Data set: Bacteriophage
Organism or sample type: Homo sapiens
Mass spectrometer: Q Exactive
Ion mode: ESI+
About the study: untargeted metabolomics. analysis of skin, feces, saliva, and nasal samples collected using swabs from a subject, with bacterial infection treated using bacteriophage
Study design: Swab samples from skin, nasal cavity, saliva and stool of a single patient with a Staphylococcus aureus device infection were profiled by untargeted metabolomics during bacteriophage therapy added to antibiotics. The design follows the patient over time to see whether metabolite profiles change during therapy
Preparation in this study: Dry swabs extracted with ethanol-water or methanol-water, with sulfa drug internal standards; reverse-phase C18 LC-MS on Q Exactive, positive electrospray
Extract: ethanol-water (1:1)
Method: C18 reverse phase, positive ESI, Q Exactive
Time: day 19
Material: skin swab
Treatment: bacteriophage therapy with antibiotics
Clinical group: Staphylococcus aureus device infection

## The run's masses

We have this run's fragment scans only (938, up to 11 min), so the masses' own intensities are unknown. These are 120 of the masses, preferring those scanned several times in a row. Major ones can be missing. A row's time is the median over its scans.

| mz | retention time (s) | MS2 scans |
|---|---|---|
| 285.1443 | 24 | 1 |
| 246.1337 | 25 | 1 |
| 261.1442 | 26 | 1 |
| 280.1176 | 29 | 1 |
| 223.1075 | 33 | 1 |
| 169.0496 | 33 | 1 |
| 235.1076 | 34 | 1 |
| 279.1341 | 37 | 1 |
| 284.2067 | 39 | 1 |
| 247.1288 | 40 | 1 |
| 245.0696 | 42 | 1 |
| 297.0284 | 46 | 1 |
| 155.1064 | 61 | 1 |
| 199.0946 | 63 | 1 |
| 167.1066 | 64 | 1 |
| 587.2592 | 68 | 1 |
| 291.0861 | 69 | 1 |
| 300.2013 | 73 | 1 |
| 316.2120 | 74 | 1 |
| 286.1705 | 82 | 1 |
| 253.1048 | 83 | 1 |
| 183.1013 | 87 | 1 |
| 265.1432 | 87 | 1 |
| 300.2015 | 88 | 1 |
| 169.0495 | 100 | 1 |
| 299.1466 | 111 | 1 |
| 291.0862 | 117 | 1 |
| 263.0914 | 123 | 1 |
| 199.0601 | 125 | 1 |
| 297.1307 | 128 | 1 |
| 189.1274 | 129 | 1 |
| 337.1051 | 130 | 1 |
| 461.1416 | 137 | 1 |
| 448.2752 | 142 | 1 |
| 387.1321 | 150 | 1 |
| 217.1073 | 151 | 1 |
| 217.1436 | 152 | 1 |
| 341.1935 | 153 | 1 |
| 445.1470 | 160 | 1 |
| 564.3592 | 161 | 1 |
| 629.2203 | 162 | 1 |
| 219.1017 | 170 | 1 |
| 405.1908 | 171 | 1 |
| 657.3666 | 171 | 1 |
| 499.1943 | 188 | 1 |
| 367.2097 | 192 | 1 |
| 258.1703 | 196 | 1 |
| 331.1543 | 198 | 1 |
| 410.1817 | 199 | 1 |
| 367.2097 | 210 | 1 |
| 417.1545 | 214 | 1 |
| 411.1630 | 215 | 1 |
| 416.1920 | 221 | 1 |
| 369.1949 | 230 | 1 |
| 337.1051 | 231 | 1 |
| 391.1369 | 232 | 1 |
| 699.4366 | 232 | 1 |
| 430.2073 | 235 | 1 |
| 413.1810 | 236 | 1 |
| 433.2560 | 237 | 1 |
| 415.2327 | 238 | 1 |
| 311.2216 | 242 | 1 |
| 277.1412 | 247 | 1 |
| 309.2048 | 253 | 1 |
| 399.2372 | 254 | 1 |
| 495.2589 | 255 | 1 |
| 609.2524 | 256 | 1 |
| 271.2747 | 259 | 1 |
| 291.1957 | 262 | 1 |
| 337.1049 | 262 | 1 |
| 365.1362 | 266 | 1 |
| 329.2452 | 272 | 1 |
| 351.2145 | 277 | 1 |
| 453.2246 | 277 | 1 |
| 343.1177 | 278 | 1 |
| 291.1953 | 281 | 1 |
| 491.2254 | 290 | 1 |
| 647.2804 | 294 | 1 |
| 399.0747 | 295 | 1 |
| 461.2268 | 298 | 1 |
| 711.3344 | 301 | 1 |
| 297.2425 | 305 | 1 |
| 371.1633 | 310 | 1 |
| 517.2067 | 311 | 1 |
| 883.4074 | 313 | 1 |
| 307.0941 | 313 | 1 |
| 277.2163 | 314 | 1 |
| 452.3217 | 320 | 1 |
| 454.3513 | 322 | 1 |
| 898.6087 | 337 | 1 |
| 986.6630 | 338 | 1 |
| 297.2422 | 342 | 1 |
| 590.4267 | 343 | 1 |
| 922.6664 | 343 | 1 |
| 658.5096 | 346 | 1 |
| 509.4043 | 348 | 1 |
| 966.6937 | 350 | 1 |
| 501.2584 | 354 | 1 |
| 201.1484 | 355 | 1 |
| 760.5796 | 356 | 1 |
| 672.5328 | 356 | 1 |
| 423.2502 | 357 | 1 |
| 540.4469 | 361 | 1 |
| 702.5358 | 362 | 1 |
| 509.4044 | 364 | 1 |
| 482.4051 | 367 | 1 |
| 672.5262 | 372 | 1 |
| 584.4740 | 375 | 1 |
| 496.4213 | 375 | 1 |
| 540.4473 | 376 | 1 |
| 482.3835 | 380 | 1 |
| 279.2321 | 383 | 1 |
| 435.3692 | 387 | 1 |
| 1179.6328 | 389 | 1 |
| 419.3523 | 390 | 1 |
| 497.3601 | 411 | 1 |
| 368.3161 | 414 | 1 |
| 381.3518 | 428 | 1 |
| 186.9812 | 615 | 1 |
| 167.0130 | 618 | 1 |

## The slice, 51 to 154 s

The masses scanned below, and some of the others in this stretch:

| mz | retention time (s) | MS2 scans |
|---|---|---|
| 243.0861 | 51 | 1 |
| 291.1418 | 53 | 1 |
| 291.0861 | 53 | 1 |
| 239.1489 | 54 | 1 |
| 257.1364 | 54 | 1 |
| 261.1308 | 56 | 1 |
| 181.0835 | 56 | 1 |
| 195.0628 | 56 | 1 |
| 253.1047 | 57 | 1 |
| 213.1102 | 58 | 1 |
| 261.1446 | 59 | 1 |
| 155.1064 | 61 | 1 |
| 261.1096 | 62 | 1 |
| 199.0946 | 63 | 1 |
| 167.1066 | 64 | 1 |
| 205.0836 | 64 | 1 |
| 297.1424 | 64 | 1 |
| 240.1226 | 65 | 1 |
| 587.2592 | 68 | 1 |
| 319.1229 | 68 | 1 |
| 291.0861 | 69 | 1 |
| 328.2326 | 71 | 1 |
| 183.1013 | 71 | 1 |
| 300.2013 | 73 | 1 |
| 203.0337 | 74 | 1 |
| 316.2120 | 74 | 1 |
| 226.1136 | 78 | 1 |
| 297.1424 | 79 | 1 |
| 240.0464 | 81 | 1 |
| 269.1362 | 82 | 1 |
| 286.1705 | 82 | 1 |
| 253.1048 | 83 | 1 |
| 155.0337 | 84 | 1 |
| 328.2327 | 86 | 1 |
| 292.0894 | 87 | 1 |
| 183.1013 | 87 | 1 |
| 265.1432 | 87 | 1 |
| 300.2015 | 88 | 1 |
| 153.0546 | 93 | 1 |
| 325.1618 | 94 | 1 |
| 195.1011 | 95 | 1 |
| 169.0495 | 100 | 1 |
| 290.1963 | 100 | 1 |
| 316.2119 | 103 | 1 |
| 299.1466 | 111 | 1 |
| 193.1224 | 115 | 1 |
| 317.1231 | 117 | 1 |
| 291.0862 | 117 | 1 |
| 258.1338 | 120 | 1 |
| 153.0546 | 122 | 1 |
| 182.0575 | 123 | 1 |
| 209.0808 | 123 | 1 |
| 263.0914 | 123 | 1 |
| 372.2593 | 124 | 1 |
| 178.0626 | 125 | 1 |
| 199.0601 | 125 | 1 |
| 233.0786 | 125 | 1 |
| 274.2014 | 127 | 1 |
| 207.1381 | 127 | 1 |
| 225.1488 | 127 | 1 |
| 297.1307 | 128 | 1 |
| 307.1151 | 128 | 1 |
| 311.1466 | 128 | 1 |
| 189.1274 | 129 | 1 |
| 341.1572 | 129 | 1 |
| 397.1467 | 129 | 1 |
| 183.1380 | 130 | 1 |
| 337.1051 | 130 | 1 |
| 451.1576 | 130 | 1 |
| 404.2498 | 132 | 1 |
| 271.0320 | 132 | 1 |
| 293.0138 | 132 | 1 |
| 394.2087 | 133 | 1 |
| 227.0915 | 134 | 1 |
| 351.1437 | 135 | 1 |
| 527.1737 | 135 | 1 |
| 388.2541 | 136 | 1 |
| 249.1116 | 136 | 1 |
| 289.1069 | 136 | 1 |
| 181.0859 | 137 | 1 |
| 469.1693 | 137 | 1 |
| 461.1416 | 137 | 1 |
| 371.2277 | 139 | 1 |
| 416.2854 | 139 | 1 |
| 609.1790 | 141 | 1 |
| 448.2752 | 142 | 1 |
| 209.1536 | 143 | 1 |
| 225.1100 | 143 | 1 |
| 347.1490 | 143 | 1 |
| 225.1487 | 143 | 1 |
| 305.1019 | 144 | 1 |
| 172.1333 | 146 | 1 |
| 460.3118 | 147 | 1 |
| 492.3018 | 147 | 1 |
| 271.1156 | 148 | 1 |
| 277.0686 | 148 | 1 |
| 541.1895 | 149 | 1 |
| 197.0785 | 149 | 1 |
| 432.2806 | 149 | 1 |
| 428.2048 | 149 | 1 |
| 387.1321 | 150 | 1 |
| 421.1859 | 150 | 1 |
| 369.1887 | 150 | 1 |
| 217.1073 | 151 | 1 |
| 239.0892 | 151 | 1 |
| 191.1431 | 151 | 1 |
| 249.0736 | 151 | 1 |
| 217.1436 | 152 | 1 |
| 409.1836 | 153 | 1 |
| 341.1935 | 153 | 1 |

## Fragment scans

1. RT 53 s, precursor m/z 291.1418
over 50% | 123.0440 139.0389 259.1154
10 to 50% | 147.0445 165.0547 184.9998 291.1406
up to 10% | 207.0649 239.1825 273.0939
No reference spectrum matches. Ranked ion formulas (unconfirmed): C11H24NaO7+, score 0.34. Precursor loses CH4O to 259.1154. By mass alone: 123.0440 C7H7O2+.

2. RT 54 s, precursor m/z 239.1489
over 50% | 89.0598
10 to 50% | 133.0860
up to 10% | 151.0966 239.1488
[M+H]+ of C10H22O6, probably pentaethylene glycol, OCCOCCOCCOCCOCCO. Likely class: Organooxygen compounds.
Structure candidates for C10H22O6 [M+H]+, most likely first: pentaethylene glycol, OCCOCCOCCOCCOCCO, p=89%; not listed, p=11%
Peak assignments: 89.0598 = C4H9O2+ (piece *CCOCCO); 133.0860 = C6H13O3+ (piece *CCOCCOCCO); 151.0966 = C6H15O4+ (piece *OCCOCCOCCO); 239.1488 = C10H23O6+ (precursor)

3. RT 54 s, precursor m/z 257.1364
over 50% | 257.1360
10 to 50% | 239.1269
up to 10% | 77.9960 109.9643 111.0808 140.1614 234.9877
Ion formula probably C11H22NaO5+. A better scan would help confirm this.

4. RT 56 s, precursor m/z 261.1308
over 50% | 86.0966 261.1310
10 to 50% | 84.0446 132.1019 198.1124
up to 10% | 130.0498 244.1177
Comes out with scan 2, and together they fit one molecule, C10H22O6, as [M+H]+ there and [M+Na]+ here. Going by this scan only: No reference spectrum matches. Formula: undetermined. By mass alone: 132.1019 C6H14NO2+, 86.0966 C5H12N+, 84.0446 C4H6NO+. Possible markers: 86.0966 (leucine or isoleucine immonium), 84.0446 (glutamate or glutamine fragment).

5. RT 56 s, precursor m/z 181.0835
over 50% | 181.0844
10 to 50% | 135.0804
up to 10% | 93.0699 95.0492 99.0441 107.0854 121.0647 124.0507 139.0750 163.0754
Ion formula probably C8H14NaO3+. This spectrum alone may not be enough to confirm it.
Peak assignments: 93.0699 = C7H9+; 95.0492 = C6H7O+; 99.0441 = C5H7O2+; 107.0854 = C8H11+; 121.0647 = C8H9O+; 139.0750 = C8H11O2+; 181.0844 = C8H14NaO3+ (precursor)

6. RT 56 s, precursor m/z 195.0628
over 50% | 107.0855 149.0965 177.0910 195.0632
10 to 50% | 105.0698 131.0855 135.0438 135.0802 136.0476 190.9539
Ion formula probably C8H12NaO4+.

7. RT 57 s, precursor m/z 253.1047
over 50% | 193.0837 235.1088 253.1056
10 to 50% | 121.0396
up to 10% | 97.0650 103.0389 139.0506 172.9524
Ion formula probably C11H18NaO5+.

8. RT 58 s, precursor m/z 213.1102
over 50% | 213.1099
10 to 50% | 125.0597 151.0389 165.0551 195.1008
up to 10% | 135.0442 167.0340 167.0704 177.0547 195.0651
Ion formula probably C9H18NaO4+. This spectrum alone may not be enough to confirm it.

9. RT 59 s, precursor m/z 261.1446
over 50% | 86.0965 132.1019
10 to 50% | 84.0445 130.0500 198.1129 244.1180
[M+H]+ of gamma-Glutamylleucine (C11H20N2O5); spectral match. CC(C)CC(N=C(O)CCC(N)C(=O)O)C(=O)O A positional isomer or stereoisomer could give the same spectrum.
Peak assignments: 84.0445 = C4H6NO+; 86.0965 = C5H12N+; 130.0500 = C5H8NO3+; 132.1019 = C6H14NO2+; 198.1129 = C10H16NO3+; 244.1180 = C11H18NO5+

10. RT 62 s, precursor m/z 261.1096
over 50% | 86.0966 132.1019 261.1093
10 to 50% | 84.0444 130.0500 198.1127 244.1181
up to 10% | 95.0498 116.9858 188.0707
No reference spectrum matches. Formula: undetermined. By mass alone: 132.1019 C6H14NO2+, 130.0500 C5H8NO3+, 95.0498 C6H7O+, 86.0966 C5H12N+, 84.0444 C4H6NO+. Possible markers: 86.0966 (leucine or isoleucine immonium), 84.0444 (glutamate or glutamine fragment).

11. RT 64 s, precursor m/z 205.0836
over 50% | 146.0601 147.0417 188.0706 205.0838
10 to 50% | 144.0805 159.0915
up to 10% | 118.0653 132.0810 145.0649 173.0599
Ion formula probably C10H14NaO3+. A better scan would help confirm this. Some main peaks are unassigned, so the spectrum may be mixed.

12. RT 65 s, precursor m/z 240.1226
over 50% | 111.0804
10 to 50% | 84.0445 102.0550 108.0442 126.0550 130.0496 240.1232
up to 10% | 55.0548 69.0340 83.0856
Ion formula probably C12H18NO4+. Likely class: Carboxylic acids and derivatives.
Structure candidates for C12H19NO5 [M+H-H2O]+, most likely first: 2-[[(E)-hept-2-enoyl]amino]pentanedioic acid, CCCCC=CC(=O)NC(CCC(=O)O)C(=O)O, p=27%; 2-(3-methylhex-2-enoylamino)pentanedioic acid, CCCC(C)=CC(=O)NC(CCC(=O)O)C(=O)O (in silico), p=3%; not listed, p=70%
Peak assignments: 55.0548 = C4H7+; 69.0340 = C4H5O+; 83.0856 = C6H11+; 84.0445 = C4H6NO+; 102.0550 = C4H8NO2+; 108.0442 = C6H6NO+; 111.0804 = C7H11O+; 126.0550 = C6H8NO2+; 130.0496 = C5H8NO3+; 240.1232 = C12H18NO4+ (precursor)

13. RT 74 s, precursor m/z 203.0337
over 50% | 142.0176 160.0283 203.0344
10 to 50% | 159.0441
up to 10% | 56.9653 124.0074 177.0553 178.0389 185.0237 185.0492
Probably not a sample metabolite as such: calcium adduct ion, CaC5H11N2O4+.

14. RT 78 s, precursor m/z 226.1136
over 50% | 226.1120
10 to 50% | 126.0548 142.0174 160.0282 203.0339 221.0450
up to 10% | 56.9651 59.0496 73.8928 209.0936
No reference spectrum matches. Formula: undetermined.

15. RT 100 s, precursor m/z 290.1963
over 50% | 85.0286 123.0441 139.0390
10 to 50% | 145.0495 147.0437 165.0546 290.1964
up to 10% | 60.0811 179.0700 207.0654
Level 3: CAR 7:0;O | C14H27NO5 | [M+H]+.
Peak assignments: 60.0811 = C3H10N+; 85.0286 = C4H5O2+; 123.0441 = C7H7O2+; 139.0390 = C7H7O3+; 145.0495 = C6H9O4+; 147.0437 = C9H7O2+; 290.1964 = C14H28NO5+ (precursor)

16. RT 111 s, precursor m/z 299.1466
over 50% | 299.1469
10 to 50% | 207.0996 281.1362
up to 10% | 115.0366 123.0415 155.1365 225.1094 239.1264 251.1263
C13H24NaO6+; most likely C13H24O6 as [M+Na]+. No structure assigned.
Peak assignments: 115.0366 = C3H8NaO3+; 123.0415 = C5H8NaO2+; 207.0996 = C10H16NaO3+; 225.1094 = C10H18NaO4+; 239.1264 = C11H20NaO4+; 251.1263 = C12H20NaO4+; 281.1362 = C13H22NaO5+; 299.1469 = C13H24NaO6+ (precursor)

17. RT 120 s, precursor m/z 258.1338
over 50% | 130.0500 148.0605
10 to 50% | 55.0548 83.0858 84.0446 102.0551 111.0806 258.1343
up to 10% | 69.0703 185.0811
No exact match. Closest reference: FA 11:1 amide of glutamic acid ([M+H]+ 314.1962), shifted by -56.0626 (-C4H8). Formula C12H19NO5, [M+H]+. Treat the relationship as a lead only.
Peak assignments: 55.0548 = C4H7+; 69.0703 = C5H9+; 83.0858 = C6H11+; 84.0446 = C4H6NO+; 102.0551 = C4H8NO2+; 111.0806 = C7H11O+; 130.0500 = C5H8NO3+; 148.0605 = C5H10NO4+; 258.1343 = C12H20NO5+ (precursor)

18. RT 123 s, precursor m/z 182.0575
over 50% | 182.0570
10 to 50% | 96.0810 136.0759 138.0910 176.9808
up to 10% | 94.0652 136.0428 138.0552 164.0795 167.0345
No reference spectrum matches. Formula: undetermined. By mass alone: 138.0552 C7H8NO2+, 94.0652 C6H8N+.

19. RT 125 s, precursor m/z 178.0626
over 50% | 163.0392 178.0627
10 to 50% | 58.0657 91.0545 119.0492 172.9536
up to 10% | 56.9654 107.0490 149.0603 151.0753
Probably not a sample metabolite as such: calcium adduct ion, CaC4H14N2O3+.

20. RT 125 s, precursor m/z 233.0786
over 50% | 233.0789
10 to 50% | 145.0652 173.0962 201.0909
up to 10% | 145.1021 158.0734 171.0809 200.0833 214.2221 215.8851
Ion formula probably C11H14NaO4+. A better scan would help confirm this.

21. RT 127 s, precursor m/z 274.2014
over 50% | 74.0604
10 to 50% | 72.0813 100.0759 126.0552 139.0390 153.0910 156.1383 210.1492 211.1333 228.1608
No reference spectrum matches. Formula: undetermined. By mass alone: 156.1383 C9H18NO+, 100.0759 C5H10NO+, 74.0604 C3H8NO+, 72.0813 C4H10N+.

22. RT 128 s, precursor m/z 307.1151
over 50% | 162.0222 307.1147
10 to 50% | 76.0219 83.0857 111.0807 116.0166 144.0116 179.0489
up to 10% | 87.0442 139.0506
Ion formula probably C14H20NaO6+. A better scan would help confirm this. Some main peaks are unassigned, so the spectrum may be mixed.

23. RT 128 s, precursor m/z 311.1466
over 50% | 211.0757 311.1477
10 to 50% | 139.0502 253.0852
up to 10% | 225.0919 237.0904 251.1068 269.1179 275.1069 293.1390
Ion formula C14H24NaO6+; adduct and structure open. A better scan would help confirm this. Some main peaks are unassigned, so the spectrum may be mixed.

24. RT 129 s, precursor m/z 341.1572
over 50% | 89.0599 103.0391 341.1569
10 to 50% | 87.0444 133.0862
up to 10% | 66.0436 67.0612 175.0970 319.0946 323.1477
Ion formula probably C15H26NaO7+. Another ion of the same compound would help confirm this.
Peak assignments: 87.0444 = C4H7O2+; 89.0599 = C4H9O2+; 103.0391 = C4H7O3+; 133.0862 = C6H13O3+; 175.0970 = C8H15O4+; 323.1477 = C15H24NaO6+; 341.1569 = C15H26NaO7+ (precursor)

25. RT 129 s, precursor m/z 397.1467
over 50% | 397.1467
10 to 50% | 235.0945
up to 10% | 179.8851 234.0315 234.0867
Ion formula probably C17H26NaO9+.
Structure candidates for C17H26O9 [M+Na]+, most likely first: Dihydrosyringin, COc1cc(CCCO)cc(OC)c1OC1OC(CO)C(O)C(O)C1O, p=23%; CCC(O)c1cc(OC)c(OC2OC(CO)C(O)C(O)C2O)c(OC)c1, p=3%; not listed, p=74%
Peak assignments: 234.0867 = C11H15NaO4+•; 235.0945 = C11H16NaO4+; 397.1467 = C17H26NaO9+ (precursor)

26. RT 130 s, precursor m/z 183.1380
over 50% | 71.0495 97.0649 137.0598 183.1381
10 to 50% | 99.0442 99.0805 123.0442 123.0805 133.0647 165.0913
C11H19O2+; most likely C11H18O2 as [M+H]+. No structure assigned.
Peak assignments: 71.0495 = C4H7O+; 97.0649 = C6H9O+; 99.0442 = C5H7O2+; 99.0805 = C6H11O+; 123.0805 = C8H11O+; 183.1381 = C11H19O2+ (precursor)

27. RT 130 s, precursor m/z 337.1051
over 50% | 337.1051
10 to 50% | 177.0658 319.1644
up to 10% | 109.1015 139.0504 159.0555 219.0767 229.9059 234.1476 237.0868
Ion formula probably C18H18NaO5+. Another ion of the same compound would help confirm this.

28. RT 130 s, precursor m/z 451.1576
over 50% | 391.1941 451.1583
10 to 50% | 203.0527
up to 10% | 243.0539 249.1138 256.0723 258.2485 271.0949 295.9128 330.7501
Ion formula probably C20H28NaO10+. A better scan would help confirm this.

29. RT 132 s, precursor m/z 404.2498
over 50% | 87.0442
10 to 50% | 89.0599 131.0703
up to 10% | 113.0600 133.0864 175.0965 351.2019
Ion formula probably C16H38NO10+. Another ion of the same compound would help confirm this.
Peak assignments: 87.0442 = C4H7O2+; 89.0599 = C4H9O2+; 113.0600 = C6H9O2+; 131.0703 = C6H11O3+; 133.0864 = C6H13O3+; 175.0965 = C8H15O4+; 351.2019 = C16H31O8+

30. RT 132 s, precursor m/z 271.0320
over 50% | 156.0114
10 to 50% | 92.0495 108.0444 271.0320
Level 2: sulfamethizole | C9H10N4O2S2 | [M+H]+ | c1cc(N)ccc1S(=O)(=O)Nc1nnc(C)s1 A positional isomer or stereoisomer could give the same spectrum. Class: Benzenoids / Benzene and substituted derivatives.
Peak assignments: 92.0495 = C6H6N+ (piece *c1ccc(N)cc1); 108.0444 = C6H6NO+; 156.0114 = C6H6NO2S+ (piece *S(=O)(=O)c1ccc(N)cc1); 271.0320 = C9H11N4O2S2+ (precursor)

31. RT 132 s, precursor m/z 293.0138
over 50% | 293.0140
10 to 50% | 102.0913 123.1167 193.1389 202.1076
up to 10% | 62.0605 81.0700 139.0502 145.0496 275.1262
Comes out with scan 30, and together they fit one molecule, C9H10N4O2S2, as [M+H]+ there and [M+Na]+ here. So this ion is probably C9H10N4NaO2S2+.

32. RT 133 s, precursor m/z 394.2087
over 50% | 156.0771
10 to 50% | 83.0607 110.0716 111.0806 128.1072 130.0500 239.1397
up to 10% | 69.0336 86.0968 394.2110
C18H28N5O5+; most likely C18H27N5O5 as [M+H]+. No structure assigned. Likely class: Carboxylic acids and derivatives.
Structure candidates for C18H27N5O5 [M+H]+, most likely first: CCCCC=CC(=O)NC(CCC(N)=O)C(=O)NC(Cc1cnc[nH]1)C(=O)O (in silico), p=13%; not listed, p=87%
Peak assignments: 69.0336 = C4H5O+; 83.0607 = C4H7N2+; 86.0968 = C5H12N+; 110.0716 = C5H8N3+; 111.0806 = C7H11O+; 128.1072 = C7H14NO+; 130.0500 = C5H8NO3+; 156.0771 = C6H10N3O2+; 239.1397 = C12H19N2O3+; 394.2110 = C18H28N5O5+ (precursor)

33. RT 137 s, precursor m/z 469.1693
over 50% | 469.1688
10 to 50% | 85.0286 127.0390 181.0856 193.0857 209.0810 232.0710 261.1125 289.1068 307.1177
Tentatively COc1cc(C=CCO)cc(OC)c1OC(CO)COC1OC(CO)C(O)C(O)C1O or a related isomer (C20H30O11, [M+Na]+).
Peak assignments: 85.0286 = C4H5O2+; 127.0390 = C6H7O3+; 181.0856 = C10H13O3+; 193.0857 = C11H13O3+; 209.0810 = C11H13O4+; 232.0710 = C11H13NaO4+•; 261.1125 = C15H17O4+; 307.1177 = C16H19O6+; 469.1688 = C20H30NaO11+ (precursor)

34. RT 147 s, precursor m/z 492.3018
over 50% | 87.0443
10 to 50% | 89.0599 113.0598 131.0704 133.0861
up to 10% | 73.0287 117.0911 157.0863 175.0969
Tentatively OCCOCCOCCOCCOCCOOCCOCCOCCOCCOCCO or a related isomer (C20H42O12, [M+NH4]+). Likely class: Organooxygen compounds.
Structure candidates for C20H42O12 [M+NH4]+, most likely first: OCCOCCOCCOCCOCCOOCCOCCOCCOCCOCCO, p=20%; not listed, p=80%
Peak assignments: 73.0287 = C3H5O2+; 87.0443 = C4H7O2+; 89.0599 = C4H9O2+; 113.0598 = C6H9O2+; 117.0911 = C6H13O2+; 131.0704 = C6H11O3+; 133.0861 = C6H13O3+; 157.0863 = C8H13O3+; 175.0969 = C8H15O4+

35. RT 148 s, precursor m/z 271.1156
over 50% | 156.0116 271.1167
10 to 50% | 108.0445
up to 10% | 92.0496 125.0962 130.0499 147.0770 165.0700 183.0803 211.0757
Ion formula probably C11H20NaO6+. This spectrum alone may not be enough to confirm it.

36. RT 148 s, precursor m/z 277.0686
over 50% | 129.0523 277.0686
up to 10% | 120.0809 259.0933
Tentatively 2-[2-(2-hydroxyethoxy)ethoxycarbonyl]benzoic acid, O=C(O)c1ccccc1C(=O)OCCOCCO (C12H14O6, [M+Na]+). Likely class: Benzene and substituted derivatives.
Structure candidates for C12H14O6 [M+Na]+, most likely first: 2-[2-(2-hydroxyethoxy)ethoxycarbonyl]benzoic acid, O=C(O)c1ccccc1C(=O)OCCOCCO, p=54%; not listed, p=46%
Peak assignments: 129.0523 = C4H10NaO3+; 277.0686 = C12H14NaO6+ (precursor)

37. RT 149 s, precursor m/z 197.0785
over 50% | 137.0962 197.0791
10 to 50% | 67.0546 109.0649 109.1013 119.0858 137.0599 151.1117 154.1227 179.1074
Ion formula probably C8H14NaO4+.

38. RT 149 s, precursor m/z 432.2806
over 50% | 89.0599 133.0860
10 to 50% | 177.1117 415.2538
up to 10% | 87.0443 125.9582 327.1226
[M+NH4]+ of C18H38O10, probably Nonaethylene glycol, OCCOCCOCCOCCOCCOCCOCCOCCOCCO. Likely class: Organooxygen compounds.
Structure candidates for C18H38O10 [M+NH4]+, most likely first: Nonaethylene glycol, OCCOCCOCCOCCOCCOCCOCCOCCOCCO, p=87%; not listed, p=13%
Peak assignments: 87.0443 = C4H7O2+; 89.0599 = C4H9O2+ (piece *CCOCCO); 133.0860 = C6H13O3+ (piece *CCOCCOCCO); 177.1117 = C8H17O4+ (piece *CCOCCOCCOCCO); 415.2538 = C18H39O10+

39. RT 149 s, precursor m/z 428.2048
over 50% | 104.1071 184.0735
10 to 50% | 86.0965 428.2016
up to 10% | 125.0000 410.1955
Likely the lipid LPC 9:1;O2 (C17H34NO9P, [M+H]+).
Peak assignments: 86.0965 = C5H12N+; 104.1071 = C5H14NO+; 125.0000 = C2H6O4P+; 184.0735 = C5H15NO4P+; 410.1955 = C17H33NO8P+; 428.2016 = C17H35NO9P+ (precursor)

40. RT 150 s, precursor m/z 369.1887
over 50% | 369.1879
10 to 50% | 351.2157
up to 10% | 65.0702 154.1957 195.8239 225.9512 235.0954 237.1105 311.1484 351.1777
Ion formula probably C17H30NaO7+.

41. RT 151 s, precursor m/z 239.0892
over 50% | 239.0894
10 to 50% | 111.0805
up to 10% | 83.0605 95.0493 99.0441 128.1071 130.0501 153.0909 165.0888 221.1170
Ion formula probably C10H16NaO5+. A better scan would help confirm this.
Peak assignments: 95.0493 = C6H7O+; 99.0441 = C5H7O2+; 111.0805 = C7H11O+; 153.0909 = C9H13O2+; 165.0888 = C8H14NaO2+; 239.0894 = C10H16NaO5+ (precursor)

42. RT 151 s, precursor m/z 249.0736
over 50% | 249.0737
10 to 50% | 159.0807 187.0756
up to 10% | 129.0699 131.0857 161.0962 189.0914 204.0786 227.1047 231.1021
Ion formula probably C11H14NaO5+. Another ion of the same compound would help confirm this.

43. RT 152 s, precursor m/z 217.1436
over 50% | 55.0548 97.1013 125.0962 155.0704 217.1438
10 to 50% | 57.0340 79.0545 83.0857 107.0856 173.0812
A weak lead: MG 8:0;O, C11H22O5, [M+H-H2O]+.
Peak assignments: 55.0548 = C4H7+; 57.0340 = C3H5O+; 79.0545 = C6H7+; 83.0857 = C6H11+; 97.1013 = C7H13+; 107.0856 = C8H11+; 125.0962 = C8H13O+; 155.0704 = C8H11O3+; 173.0812 = C8H13O4+; 217.1438 = C11H21O4+ (precursor)

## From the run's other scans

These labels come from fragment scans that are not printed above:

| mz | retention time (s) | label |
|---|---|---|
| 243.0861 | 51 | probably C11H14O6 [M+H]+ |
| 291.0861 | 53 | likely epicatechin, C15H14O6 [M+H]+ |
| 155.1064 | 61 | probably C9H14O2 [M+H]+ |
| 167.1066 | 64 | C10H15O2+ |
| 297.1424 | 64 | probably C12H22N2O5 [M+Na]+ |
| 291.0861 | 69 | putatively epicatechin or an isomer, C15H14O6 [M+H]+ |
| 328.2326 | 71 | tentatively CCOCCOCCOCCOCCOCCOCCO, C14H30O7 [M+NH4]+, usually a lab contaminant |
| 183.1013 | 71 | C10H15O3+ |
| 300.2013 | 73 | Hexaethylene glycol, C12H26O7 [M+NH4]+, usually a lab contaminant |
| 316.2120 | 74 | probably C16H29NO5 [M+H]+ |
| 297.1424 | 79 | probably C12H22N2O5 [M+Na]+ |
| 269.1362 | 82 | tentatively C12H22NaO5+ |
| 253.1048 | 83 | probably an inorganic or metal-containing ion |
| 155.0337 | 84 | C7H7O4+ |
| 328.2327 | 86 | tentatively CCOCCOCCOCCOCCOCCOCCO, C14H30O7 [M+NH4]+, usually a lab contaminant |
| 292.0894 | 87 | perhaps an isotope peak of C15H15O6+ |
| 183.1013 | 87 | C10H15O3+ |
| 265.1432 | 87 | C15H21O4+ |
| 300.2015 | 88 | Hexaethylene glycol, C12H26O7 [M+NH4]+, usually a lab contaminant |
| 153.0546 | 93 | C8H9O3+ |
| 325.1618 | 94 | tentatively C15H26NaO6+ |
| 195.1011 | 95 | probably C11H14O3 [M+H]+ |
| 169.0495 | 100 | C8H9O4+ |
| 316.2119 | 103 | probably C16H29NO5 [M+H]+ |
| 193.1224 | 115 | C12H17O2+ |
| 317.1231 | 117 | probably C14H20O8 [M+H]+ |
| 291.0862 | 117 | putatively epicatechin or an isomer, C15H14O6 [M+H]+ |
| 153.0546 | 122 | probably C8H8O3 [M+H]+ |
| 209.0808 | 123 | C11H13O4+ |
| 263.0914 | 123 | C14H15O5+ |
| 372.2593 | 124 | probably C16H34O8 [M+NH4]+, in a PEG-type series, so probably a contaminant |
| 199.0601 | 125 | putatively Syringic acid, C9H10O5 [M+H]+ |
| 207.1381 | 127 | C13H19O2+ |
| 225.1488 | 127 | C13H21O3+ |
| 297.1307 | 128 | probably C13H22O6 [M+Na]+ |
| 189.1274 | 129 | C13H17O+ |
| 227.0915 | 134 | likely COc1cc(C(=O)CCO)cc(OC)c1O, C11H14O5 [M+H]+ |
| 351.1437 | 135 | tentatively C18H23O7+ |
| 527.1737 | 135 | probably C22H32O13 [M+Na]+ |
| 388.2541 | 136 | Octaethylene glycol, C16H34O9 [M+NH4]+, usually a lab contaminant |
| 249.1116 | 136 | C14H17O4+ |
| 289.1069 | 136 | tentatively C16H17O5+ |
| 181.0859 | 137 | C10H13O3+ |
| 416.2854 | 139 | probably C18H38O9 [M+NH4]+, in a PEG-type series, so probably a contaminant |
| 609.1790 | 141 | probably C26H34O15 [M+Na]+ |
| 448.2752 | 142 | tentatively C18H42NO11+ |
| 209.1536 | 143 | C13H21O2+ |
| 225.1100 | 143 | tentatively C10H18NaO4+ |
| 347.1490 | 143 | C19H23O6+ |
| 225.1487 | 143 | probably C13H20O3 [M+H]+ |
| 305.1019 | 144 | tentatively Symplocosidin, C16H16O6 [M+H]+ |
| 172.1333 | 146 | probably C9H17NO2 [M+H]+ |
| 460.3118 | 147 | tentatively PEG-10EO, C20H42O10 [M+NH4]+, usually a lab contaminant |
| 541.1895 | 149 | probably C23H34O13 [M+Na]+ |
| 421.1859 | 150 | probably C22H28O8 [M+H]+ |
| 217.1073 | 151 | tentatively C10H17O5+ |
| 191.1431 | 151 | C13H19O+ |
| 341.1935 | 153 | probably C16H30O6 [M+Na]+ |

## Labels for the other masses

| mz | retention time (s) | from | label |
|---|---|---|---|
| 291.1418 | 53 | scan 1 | unknown |
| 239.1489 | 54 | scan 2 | likely pentaethylene glycol, C10H22O6 [M+H]+, usually a lab contaminant |
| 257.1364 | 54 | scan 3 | tentatively C11H22NaO5+ |
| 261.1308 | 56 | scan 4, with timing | probably [M+Na]+ of the molecule that gives 239.1489 (likely pentaethylene glycol), usually a lab contaminant |
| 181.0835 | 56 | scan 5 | tentatively C8H14NaO3+ |
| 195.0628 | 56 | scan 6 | tentatively C8H12NaO4+ |
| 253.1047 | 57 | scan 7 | tentatively C11H18NaO5+ |
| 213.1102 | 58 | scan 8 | tentatively C9H18NaO4+ |
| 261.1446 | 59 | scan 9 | putatively gamma-Glutamylleucine or an isomer, C11H20N2O5 [M+H]+ |
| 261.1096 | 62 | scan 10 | unknown |
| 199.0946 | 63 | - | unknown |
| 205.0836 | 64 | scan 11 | tentatively C10H14NaO3+ (the spectrum may be mixed) |
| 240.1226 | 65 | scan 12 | tentatively C12H18NO4+ |
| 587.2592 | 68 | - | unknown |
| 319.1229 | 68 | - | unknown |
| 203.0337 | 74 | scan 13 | probably a calcium adduct ion |
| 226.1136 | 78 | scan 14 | unknown |
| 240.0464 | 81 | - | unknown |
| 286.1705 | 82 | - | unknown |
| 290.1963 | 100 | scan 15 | CAR 7:0;O, C14H27NO5 [M+H]+ |
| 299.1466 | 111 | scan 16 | probably C13H24O6 [M+Na]+ |
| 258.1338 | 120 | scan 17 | probably C12H19NO5 [M+H]+ |
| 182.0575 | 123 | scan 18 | unknown |
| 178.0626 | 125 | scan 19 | probably a calcium adduct ion |
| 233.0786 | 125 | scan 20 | tentatively C11H14NaO4+ |
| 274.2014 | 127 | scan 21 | unknown |
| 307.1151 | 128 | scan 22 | tentatively C14H20NaO6+ (the spectrum may be mixed) |
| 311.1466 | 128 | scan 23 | probably C14H24NaO6+ (the spectrum may be mixed) |
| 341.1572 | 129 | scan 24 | tentatively C15H26NaO7+ |
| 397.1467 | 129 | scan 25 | tentatively C17H26NaO9+ |
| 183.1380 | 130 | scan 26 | probably C11H18O2 [M+H]+ |
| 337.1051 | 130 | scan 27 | tentatively C18H18NaO5+ |
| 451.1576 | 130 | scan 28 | tentatively C20H28NaO10+ |
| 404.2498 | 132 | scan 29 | tentatively C16H38NO10+ |
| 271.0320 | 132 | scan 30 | putatively sulfamethizole, C9H10N4O2S2 [M+H]+, often an added standard |
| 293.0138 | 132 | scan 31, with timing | probably [M+Na]+ of the molecule that gives 271.0320 (putatively sulfamethizole), often an added standard |
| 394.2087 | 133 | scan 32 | probably C18H27N5O5 [M+H]+ |
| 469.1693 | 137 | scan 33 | tentatively COc1cc(C=CCO)cc(OC)c1OC(CO)COC1OC(CO)C(O)C(O)C1O or an isomer, C20H30O11 [M+Na]+ |
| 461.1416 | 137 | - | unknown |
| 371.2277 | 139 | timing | probably [M+H]+ of the molecule that gives 388.2541 (Octaethylene glycol), usually a lab contaminant |
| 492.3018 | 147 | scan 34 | tentatively OCCOCCOCCOCCOCCOOCCOCCOCCOCCOCCO or an isomer, C20H42O12 [M+NH4]+, usually a lab contaminant |
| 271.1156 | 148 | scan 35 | tentatively C11H20NaO6+ |
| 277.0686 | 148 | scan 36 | tentatively 2-[2-(2-hydroxyethoxy)ethoxycarbonyl]benzoic acid, C12H14O6 [M+Na]+, usually a lab contaminant |
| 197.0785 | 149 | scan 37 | tentatively C8H14NaO4+ |
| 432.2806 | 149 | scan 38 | likely Nonaethylene glycol, C18H38O10 [M+NH4]+, usually a lab contaminant |
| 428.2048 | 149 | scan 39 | likely LPC 9:1;O2, C17H34NO9P [M+H]+ |
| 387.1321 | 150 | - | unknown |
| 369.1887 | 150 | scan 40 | tentatively C17H30NaO7+ |
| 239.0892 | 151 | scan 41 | tentatively C10H16NaO5+ |
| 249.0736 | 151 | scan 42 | tentatively C11H14NaO5+ |
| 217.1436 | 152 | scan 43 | tentatively MG 8:0;O, C11H22O5 [M+H-H2O]+ |
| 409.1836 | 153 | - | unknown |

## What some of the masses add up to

- At 54 s, 2 masses probably come from one molecule, likely pentaethylene glycol (C10H22O6), usually a lab contaminant: 239.1489 [M+H]+ and 261.1308 [M+Na]+.
- At 132 s, 2 masses probably come from one molecule, putatively sulfamethizole (C9H10N4O2S2), often an added standard: 271.0320 [M+H]+ and 293.0138 [M+Na]+.
- At 136 s, 2 masses probably come from one molecule, Octaethylene glycol (C16H34O9), usually a lab contaminant: 388.2541 [M+NH4]+ and 371.2277 [M+H]+.